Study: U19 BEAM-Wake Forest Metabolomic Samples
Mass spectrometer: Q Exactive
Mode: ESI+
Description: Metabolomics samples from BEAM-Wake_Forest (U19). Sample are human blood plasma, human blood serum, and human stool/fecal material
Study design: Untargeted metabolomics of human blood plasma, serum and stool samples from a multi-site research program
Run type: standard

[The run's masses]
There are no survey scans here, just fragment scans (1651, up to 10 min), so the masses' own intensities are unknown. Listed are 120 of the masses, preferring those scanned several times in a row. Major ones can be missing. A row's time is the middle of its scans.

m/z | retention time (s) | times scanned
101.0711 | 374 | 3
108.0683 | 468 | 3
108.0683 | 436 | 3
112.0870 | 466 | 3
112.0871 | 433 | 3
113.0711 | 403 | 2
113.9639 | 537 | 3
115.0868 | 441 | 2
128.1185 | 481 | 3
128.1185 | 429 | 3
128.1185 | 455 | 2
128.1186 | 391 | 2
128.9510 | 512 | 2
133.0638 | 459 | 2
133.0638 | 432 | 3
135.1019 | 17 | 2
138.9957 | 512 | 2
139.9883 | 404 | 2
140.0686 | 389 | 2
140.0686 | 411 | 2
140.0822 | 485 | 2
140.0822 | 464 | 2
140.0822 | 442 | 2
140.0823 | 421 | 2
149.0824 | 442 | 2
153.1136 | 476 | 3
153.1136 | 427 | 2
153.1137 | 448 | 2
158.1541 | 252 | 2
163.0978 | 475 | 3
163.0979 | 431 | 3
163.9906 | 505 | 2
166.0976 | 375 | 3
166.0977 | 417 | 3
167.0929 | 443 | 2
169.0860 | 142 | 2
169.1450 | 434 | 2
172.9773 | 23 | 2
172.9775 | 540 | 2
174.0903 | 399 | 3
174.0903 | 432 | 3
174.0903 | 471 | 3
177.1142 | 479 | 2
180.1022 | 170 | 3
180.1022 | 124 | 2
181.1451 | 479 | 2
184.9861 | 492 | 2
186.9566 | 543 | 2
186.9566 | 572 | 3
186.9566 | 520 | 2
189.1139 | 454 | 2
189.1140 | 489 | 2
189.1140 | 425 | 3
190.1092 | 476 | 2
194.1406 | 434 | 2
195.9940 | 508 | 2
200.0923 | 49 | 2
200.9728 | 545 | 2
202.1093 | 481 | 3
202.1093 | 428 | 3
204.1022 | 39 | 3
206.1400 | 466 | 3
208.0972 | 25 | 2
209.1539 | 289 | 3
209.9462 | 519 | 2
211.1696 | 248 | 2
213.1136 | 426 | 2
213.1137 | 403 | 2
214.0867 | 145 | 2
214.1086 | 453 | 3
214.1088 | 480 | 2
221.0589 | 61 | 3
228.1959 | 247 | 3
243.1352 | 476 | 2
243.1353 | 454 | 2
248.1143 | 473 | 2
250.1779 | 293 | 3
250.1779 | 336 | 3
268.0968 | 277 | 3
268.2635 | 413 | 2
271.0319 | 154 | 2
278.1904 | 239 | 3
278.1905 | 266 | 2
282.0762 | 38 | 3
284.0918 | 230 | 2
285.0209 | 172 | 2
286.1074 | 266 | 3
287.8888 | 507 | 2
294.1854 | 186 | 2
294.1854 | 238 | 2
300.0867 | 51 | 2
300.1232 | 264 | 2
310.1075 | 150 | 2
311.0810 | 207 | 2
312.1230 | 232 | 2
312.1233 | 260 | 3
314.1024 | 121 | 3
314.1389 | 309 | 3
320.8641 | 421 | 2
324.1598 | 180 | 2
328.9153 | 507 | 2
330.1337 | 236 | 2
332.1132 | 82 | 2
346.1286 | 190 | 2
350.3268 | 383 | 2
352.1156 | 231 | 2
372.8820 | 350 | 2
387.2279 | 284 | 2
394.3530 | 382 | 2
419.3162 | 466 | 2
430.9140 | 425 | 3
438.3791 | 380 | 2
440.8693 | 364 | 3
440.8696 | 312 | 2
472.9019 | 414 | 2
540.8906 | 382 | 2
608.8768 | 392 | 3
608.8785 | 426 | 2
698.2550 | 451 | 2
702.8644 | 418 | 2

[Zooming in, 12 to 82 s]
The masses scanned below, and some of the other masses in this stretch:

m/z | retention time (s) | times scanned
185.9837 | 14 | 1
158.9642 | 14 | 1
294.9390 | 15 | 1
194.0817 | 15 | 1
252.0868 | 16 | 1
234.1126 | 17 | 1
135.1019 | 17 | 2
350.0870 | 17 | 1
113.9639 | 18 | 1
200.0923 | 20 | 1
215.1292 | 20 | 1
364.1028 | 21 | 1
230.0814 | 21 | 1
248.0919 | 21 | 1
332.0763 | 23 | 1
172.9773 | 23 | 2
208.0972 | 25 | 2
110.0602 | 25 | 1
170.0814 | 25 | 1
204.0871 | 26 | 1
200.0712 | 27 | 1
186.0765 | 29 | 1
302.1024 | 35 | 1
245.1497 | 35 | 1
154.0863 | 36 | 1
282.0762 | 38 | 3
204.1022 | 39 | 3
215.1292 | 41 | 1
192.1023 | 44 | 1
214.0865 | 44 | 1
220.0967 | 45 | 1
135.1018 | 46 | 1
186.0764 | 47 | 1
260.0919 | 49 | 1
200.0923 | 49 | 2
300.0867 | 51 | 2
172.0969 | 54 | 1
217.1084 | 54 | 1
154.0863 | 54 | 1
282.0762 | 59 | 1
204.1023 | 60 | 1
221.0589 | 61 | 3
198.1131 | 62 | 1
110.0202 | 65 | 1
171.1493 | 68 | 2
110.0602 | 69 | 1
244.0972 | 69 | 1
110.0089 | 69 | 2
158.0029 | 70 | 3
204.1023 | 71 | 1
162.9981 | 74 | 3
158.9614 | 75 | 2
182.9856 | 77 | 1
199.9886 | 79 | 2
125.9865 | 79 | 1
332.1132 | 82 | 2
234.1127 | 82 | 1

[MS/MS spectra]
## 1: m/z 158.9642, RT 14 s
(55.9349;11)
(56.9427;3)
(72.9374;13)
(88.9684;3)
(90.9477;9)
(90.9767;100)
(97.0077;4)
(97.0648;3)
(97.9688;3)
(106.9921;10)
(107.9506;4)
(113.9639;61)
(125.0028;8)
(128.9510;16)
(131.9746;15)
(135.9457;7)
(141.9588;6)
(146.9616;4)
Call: Likely salt cluster ion. This scan alone may not settle the call. Estimated probability 0.78.

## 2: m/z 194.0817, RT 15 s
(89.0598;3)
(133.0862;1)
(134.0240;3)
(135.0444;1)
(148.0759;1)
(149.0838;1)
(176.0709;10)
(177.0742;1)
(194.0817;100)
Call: C10H12NO3+; most likely C10H11NO3 as [M+H]+. No structure assigned. Estimated probability 0.73.
Fragment ions: 89.0598 C4H9O2+; 134.0240 C7H4NO2+ (loss of C3H8O); 135.0444 C8H7O2+ (loss of C2H5NO); 148.0759 C9H10NO+ (loss of CH2O2); 149.0838 C9H11NO+•; 176.0709 C10H10NO2+ (loss of H2O); 194.0817 precursor

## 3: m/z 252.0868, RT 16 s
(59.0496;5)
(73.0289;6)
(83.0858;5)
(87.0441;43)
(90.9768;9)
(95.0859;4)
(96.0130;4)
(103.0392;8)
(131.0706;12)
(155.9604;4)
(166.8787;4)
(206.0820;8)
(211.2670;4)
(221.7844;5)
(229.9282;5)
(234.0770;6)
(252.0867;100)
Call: C12H14NO5+; most likely C12H13NO5 as [M+H]+. No structure assigned. Estimated probability 0.87.
Fragment ions: 59.0496 C3H7O+; 73.0289 C3H5O2+; 83.0858 C6H11+; 87.0441 C4H7O2+; 95.0859 C7H11+; 103.0392 C4H7O3+; 131.0706 C6H11O3+; 206.0820 C11H12NO3+ (loss of CH2O2); 234.0770 C12H12NO4+ (loss of H2O); 252.0867 precursor

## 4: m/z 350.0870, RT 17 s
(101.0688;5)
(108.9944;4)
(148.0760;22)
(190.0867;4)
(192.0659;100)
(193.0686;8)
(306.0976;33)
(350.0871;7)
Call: Best ion formula, uncertain: C16H16NO8+. Estimated probability 0.73.
Fragment ions: 148.0760 C9H10NO+; 190.0867 C11H12NO2+; 192.0659 C10H10NO3+; 306.0976 C15H16NO6+ (loss of CO2); 350.0871 precursor

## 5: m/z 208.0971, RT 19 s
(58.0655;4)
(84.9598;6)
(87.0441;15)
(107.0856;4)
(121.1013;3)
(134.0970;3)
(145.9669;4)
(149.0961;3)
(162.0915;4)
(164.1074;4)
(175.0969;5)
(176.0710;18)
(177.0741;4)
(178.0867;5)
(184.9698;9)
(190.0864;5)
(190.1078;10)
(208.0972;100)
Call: Ion formula C11H14NO3+; adduct and structure open. Estimated probability 0.98.
Fragment ions: 58.0655 C3H8N+; 87.0441 C4H7O2+; 107.0856 C8H11+; 121.1013 C9H13+ (loss of C2HNO3); 134.0970 C9H12N+ (loss of C2H2O3); 149.0961 C10H13O+ (loss of CHNO2); 162.0915 C10H12NO+ (loss of CH2O2); 164.1074 C10H14NO+ (loss of CO2); 176.0710 C10H10NO2+ (loss of CH4O); 178.0867 C10H12NO2+ (loss of CH2O); 190.0864 C11H12NO2+ (loss of H2O); 208.0972 precursor

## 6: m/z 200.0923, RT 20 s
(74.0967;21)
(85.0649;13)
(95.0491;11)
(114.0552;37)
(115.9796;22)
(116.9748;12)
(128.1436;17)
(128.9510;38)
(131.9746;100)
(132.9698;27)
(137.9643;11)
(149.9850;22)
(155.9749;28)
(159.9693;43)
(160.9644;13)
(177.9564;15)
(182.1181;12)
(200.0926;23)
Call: Ion formula C9H14NO4+; adduct and structure open. This ion alone may not settle the call. Some main peaks are unassigned, so the spectrum may be mixed.

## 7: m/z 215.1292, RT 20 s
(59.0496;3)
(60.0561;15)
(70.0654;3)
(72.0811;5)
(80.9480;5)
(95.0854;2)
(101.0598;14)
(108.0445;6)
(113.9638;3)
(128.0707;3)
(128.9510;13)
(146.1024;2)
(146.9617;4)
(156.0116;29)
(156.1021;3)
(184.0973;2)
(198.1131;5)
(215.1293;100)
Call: Low-mass fragments fit 101.0598 C5H9O2+, 95.0854 C7H11+, 59.0496 C3H7O+. Formula: undetermined. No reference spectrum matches.

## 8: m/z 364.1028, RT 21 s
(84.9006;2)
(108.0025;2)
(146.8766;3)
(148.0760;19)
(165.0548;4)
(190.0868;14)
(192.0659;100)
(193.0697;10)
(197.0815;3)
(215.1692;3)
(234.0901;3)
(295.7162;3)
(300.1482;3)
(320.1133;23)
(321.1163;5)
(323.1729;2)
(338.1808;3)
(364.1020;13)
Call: Mass differences fit CO2 to 320.1133. Candidate ion formulas, none certain: C17H18NO8+, score 0.85. Assuming C17H18NO8+: fragment formulas: 320.1133 C16H18NO6+, 192.0659 C10H10NO3+, 190.0868 C11H12NO2+. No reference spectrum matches.

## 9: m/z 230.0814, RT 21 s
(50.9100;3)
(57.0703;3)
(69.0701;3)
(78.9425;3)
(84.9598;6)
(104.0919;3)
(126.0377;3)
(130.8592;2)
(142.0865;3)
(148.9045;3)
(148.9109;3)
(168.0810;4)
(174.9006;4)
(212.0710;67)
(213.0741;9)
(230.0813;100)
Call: C13H12NO3+; most likely C13H11NO3 as [M+H]+. No structure assigned. Estimated probability 0.94.
Fragment ions: 168.0810 C12H10N+ (loss of CH2O3); 212.0710 C13H10NO2+ (loss of H2O); 230.0813 precursor

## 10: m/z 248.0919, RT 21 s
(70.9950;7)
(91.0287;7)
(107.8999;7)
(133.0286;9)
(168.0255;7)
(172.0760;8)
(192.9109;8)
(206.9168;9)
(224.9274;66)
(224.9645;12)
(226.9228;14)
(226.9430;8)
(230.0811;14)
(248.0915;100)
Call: Ion formula C13H14NO4+; adduct and structure open. This scan alone may not settle the call.

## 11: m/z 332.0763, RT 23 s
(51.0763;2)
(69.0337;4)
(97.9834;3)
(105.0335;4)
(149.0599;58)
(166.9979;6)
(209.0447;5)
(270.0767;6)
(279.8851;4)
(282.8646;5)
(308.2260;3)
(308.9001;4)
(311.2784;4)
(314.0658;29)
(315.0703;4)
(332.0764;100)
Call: Ion formula C16H14NO7+; adduct and structure open. This scan alone may not settle the call. Estimated probability 0.97.
Fragment ions: 69.0337 C4H5O+; 105.0335 C7H5O+; 149.0599 C9H9O2+; 209.0447 C10H9O5+; 270.0767 C15H12NO4+ (loss of CH2O3); 314.0658 C16H12NO6+ (loss of H2O); 332.0764 precursor

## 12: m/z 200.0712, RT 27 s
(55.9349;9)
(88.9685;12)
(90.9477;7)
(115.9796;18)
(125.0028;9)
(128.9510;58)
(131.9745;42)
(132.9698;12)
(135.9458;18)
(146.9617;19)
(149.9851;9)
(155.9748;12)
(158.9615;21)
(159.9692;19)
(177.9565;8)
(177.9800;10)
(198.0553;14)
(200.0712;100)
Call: Formula: undetermined. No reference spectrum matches.

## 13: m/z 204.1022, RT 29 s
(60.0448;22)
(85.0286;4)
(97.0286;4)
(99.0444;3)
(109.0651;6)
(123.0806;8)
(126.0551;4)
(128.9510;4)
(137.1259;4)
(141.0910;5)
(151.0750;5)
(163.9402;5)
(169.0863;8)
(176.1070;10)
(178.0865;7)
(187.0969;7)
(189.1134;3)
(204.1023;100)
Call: Ion formula C12H14NO2+; adduct and structure open. Estimated probability 0.94.
Fragment ions: 60.0448 C2H6NO+; 85.0286 C4H5O2+; 97.0286 C5H5O2+; 99.0444 C5H7O2+; 109.0651 C7H9O+ (loss of C5H5NO); 123.0806 C8H11O+ (loss of C4H3NO); 126.0551 C6H8NO2+ (loss of C6H6); 151.0750 C9H11O2+ (loss of C3H3N); 176.1070 C11H14NO+ (loss of CO); 178.0865 C10H12NO2+ (loss of C2H2); 204.1023 precursor

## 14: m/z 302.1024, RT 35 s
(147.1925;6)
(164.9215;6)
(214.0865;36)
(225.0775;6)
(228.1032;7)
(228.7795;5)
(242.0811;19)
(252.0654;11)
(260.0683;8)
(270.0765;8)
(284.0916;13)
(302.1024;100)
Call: C16H16NO5+; most likely C16H15NO5 as [M+H]+. No structure assigned. Estimated probability 0.83.
Fragment ions: 214.0865 C13H12NO2+ (loss of C3H4O3); 242.0811 C14H12NO3+ (loss of C2H4O2); 252.0654 C15H10NO3+; 260.0683 C14H12O5+•; 270.0765 C15H12NO4+ (loss of CH4O); 284.0916 C16H14NO4+ (loss of H2O); 302.1024 precursor

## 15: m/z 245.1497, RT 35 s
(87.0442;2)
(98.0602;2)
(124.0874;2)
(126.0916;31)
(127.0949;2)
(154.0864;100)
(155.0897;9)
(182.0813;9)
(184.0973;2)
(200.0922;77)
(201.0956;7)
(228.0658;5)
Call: Ion formula C11H21N2O4+; adduct and structure open. Estimated probability 0.99.
Fragment ions: 126.0916 C7H12NO+; 154.0864 C8H12NO2+ (loss of C3H9NO2); 182.0813 C9H12NO3+; 200.0922 C9H14NO4+ (loss of C2H7N)

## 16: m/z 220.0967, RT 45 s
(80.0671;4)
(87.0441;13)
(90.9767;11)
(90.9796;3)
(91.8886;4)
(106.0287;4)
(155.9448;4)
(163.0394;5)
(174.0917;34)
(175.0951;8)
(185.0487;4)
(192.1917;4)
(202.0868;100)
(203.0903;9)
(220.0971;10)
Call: Ion formula C12H14NO3+; adduct and structure open. Estimated probability 1.00.
Fragment ions: 87.0441 C4H7O2+; 106.0287 C6H4NO+; 163.0394 C9H7O3+ (loss of C3H7N); 174.0917 C11H12NO+ (loss of CH2O2); 202.0868 C12H12NO2+ (loss of H2O); 220.0971 precursor

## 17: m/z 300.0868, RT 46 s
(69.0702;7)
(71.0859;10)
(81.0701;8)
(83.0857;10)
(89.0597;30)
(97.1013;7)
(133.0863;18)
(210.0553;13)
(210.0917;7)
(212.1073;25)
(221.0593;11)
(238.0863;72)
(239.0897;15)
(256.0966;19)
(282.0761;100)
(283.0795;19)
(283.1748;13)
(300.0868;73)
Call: C16H14NO5+; most likely C16H13NO5 as [M+H]+. No structure assigned. Estimated probability 0.85.
Fragment ions: 81.0701 C6H9+; 210.0553 C13H8NO2+ (loss of C3H6O3); 210.0917 C14H12NO+ (loss of C2H2O4); 212.1073 C14H14NO+ (loss of C2O4); 221.0593 C15H9O2+ (loss of CH5NO3); 238.0863 C15H12NO2+ (loss of CH2O3); 256.0966 C15H14NO3+ (loss of CO2); 282.0761 C16H12NO4+ (loss of H2O); 300.0868 precursor

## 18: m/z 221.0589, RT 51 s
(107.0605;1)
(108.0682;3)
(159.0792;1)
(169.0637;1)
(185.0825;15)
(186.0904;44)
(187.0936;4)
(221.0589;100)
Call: C10H10ClN4+; most likely C10H9ClN4 as [M+H]+. No structure assigned. Estimated probability 0.98.
Fragment ions: 185.0825 C10H9N4+ (loss of HCl); 186.0904 C10H10N4+•; 221.0589 precursor
Ranked candidates for C10H9ClN4 [M+H]+: 4-N-(6-chloropyridazin-3-yl)benzene-1,4-diamine, Nc1ccc(Nc2ccc(Cl)nn2)cc1: 0.16; 4-N-(5-chloropyrimidin-2-yl)benzene-1,4-diamine, Nc1ccc(Nc2ncc(Cl)cn2)cc1: 0.04; Nc1ccc(Nc2nccc(Cl)n2)cc1 (in silico): 0.03; none of these: 0.77

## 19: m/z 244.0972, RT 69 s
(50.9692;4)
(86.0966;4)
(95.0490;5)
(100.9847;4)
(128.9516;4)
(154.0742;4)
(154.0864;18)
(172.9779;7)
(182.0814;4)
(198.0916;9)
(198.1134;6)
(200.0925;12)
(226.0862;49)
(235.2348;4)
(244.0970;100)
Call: C14H14NO3+; most likely C14H13NO3 as [M+H]+. No structure assigned. Estimated probability 0.72.
Fragment ions: 95.0490 C6H7O+; 198.0916 C13H12NO+ (loss of CH2O2); 226.0862 C14H12NO2+ (loss of H2O); 244.0970 precursor
Ranked candidates for C14H13NO3 [M+H]+: 2-amino-4-(4-methoxyphenyl)benzoic acid, COc1ccc(-c2ccc(C(=O)O)c(N)c2)cc1: 0.04; Cc1cc2c3c(c1)c(=O)c(C(=O)O)cn3CCC2: 0.04; O=C1CCC23OC=CC2C(O)c2ccccc2N13: 0.03; none of these: 0.89

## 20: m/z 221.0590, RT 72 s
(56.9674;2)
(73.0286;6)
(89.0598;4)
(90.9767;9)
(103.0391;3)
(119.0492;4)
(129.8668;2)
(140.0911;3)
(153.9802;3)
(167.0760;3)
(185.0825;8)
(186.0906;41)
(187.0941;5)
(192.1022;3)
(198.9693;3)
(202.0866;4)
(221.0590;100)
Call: C10H10ClN4+; most likely C10H9ClN4 as [M+H]+. No structure assigned. This scan alone may not settle the call. Estimated probability 0.86.
Fragment ions: 185.0825 C10H9N4+ (loss of HCl); 186.0906 C10H10N4+•; 221.0590 precursor
Ranked candidates for C10H9ClN4 [M+H]+: 4-N-(5-chloropyrimidin-2-yl)benzene-1,4-diamine, Nc1ccc(Nc2ncc(Cl)cn2)cc1: 0.24; Nc1ccc(Nc2nccc(Cl)n2)cc1 (in silico): 0.11; 4-N-(6-chloropyridazin-3-yl)benzene-1,4-diamine, Nc1ccc(Nc2ccc(Cl)nn2)cc1: 0.03; none of these: 0.62

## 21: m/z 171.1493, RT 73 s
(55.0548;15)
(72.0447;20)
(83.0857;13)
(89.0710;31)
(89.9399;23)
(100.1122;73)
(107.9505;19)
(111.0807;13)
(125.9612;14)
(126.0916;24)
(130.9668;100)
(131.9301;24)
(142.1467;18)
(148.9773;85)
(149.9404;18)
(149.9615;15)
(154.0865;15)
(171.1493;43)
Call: Best ion formula, uncertain: C9H19N2O+. Some main peaks are unassigned, so the spectrum may be mixed.

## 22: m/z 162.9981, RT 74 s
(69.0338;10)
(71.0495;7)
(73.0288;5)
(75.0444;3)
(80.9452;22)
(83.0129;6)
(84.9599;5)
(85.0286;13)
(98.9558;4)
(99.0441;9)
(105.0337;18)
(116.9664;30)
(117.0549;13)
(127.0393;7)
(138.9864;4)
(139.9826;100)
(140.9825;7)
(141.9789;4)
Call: Likely inorganic or metal-containing ion. This scan alone may not settle the call. Estimated probability 0.78.

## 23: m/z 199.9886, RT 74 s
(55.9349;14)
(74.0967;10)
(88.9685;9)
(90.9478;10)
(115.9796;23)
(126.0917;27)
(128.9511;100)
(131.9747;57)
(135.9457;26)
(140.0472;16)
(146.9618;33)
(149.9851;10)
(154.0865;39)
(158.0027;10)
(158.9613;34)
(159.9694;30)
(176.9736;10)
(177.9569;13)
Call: Likely inorganic or metal-containing ion. Estimated probability 0.80.

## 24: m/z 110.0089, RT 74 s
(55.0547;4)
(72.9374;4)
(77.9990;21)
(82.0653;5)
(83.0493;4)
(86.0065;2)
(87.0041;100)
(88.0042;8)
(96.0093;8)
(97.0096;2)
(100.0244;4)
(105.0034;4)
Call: Reads as magnesium adduct ion (MgC3H4NO2+). Estimated probability 0.94.

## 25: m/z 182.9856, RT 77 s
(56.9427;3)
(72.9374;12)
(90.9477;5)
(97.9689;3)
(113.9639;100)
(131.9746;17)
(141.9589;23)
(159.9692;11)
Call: Likely inorganic or metal-containing ion. Estimated probability 0.80.

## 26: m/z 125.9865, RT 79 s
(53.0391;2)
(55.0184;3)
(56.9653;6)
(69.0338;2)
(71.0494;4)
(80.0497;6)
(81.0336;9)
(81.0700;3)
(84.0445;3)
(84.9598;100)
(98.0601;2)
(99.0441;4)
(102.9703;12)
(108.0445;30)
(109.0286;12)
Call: Reads as calcium adduct ion (CaC3H4NO2+). Estimated probability 0.65.

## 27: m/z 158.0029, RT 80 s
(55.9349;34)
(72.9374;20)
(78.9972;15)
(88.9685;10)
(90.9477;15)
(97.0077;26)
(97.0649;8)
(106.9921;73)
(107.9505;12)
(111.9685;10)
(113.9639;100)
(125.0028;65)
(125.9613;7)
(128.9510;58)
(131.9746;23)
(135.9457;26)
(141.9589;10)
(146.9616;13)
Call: Reads as iron adduct ion (FeC5H10O2+). Estimated probability 0.97.

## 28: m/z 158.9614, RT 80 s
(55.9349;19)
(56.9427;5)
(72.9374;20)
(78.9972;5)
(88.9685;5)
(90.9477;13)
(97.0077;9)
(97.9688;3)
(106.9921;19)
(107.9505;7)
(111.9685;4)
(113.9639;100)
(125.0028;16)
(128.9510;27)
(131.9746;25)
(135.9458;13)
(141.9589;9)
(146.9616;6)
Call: Likely salt cluster ion. Estimated probability 0.80.

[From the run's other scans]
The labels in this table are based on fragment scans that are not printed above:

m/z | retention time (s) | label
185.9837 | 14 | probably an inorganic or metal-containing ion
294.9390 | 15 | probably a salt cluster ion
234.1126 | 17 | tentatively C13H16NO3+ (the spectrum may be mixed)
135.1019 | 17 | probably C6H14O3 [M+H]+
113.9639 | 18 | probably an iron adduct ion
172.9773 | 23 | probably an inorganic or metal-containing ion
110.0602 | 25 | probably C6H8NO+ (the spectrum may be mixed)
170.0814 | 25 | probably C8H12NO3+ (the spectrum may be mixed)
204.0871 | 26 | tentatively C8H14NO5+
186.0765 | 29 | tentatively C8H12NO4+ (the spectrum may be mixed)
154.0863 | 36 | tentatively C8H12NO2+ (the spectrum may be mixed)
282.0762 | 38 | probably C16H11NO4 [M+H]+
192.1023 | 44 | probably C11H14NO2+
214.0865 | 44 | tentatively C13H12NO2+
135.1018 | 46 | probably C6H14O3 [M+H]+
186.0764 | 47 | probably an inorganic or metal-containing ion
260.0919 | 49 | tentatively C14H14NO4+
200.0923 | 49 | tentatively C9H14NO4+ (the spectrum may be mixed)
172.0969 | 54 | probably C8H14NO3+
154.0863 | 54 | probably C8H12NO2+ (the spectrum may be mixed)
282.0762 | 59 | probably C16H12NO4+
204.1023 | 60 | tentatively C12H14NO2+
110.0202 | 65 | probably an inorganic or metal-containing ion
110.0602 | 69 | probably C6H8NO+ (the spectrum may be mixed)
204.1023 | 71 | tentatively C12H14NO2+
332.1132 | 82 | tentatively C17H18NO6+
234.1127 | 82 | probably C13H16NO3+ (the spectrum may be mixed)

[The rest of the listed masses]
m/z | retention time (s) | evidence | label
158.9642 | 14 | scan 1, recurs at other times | probably a salt cluster ion (perhaps background, or a peak's tail)
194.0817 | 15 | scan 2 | probably C10H11NO3 [M+H]+
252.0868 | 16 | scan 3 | probably C12H13NO5 [M+H]+
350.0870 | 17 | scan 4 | tentatively C16H16NO8+
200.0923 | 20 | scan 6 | probably C9H14NO4+ (the spectrum may be mixed)
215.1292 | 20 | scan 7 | not assigned
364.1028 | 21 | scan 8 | not assigned
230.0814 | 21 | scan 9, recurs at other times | probably C13H11NO3 [M+H]+ (perhaps background, or a peak's tail)
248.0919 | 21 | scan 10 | probably C13H14NO4+
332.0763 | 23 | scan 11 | probably C16H14NO7+
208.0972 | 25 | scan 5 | C11H14NO3+
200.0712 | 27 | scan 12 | not assigned
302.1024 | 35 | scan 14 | probably C16H15NO5 [M+H]+
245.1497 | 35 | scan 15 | C11H21N2O4+
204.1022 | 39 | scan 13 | C12H14NO2+
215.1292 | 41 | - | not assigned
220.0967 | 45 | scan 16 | C12H14NO3+
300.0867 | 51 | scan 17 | probably C16H13NO5 [M+H]+
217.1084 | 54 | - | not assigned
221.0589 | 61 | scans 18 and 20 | probably C10H9ClN4 [M+H]+
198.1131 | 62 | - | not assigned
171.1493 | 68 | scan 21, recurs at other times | tentatively C9H19N2O+ (the spectrum may be mixed) (perhaps background, or a peak's tail)
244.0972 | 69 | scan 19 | probably C14H13NO3 [M+H]+
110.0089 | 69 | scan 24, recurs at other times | probably a magnesium adduct ion (perhaps background, or a peak's tail)
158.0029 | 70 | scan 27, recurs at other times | probably an iron adduct ion (perhaps background, or a peak's tail)
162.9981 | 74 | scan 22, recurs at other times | probably an inorganic or metal-containing ion (perhaps background, or a peak's tail)
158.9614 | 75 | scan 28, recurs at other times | probably a salt cluster ion (perhaps background, or a peak's tail)
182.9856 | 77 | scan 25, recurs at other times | probably an inorganic or metal-containing ion (perhaps background, or a peak's tail)
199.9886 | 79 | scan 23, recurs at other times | probably an inorganic or metal-containing ion (perhaps background, or a peak's tail)
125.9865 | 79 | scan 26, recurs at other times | probably a calcium adduct ion (perhaps background, or a peak's tail)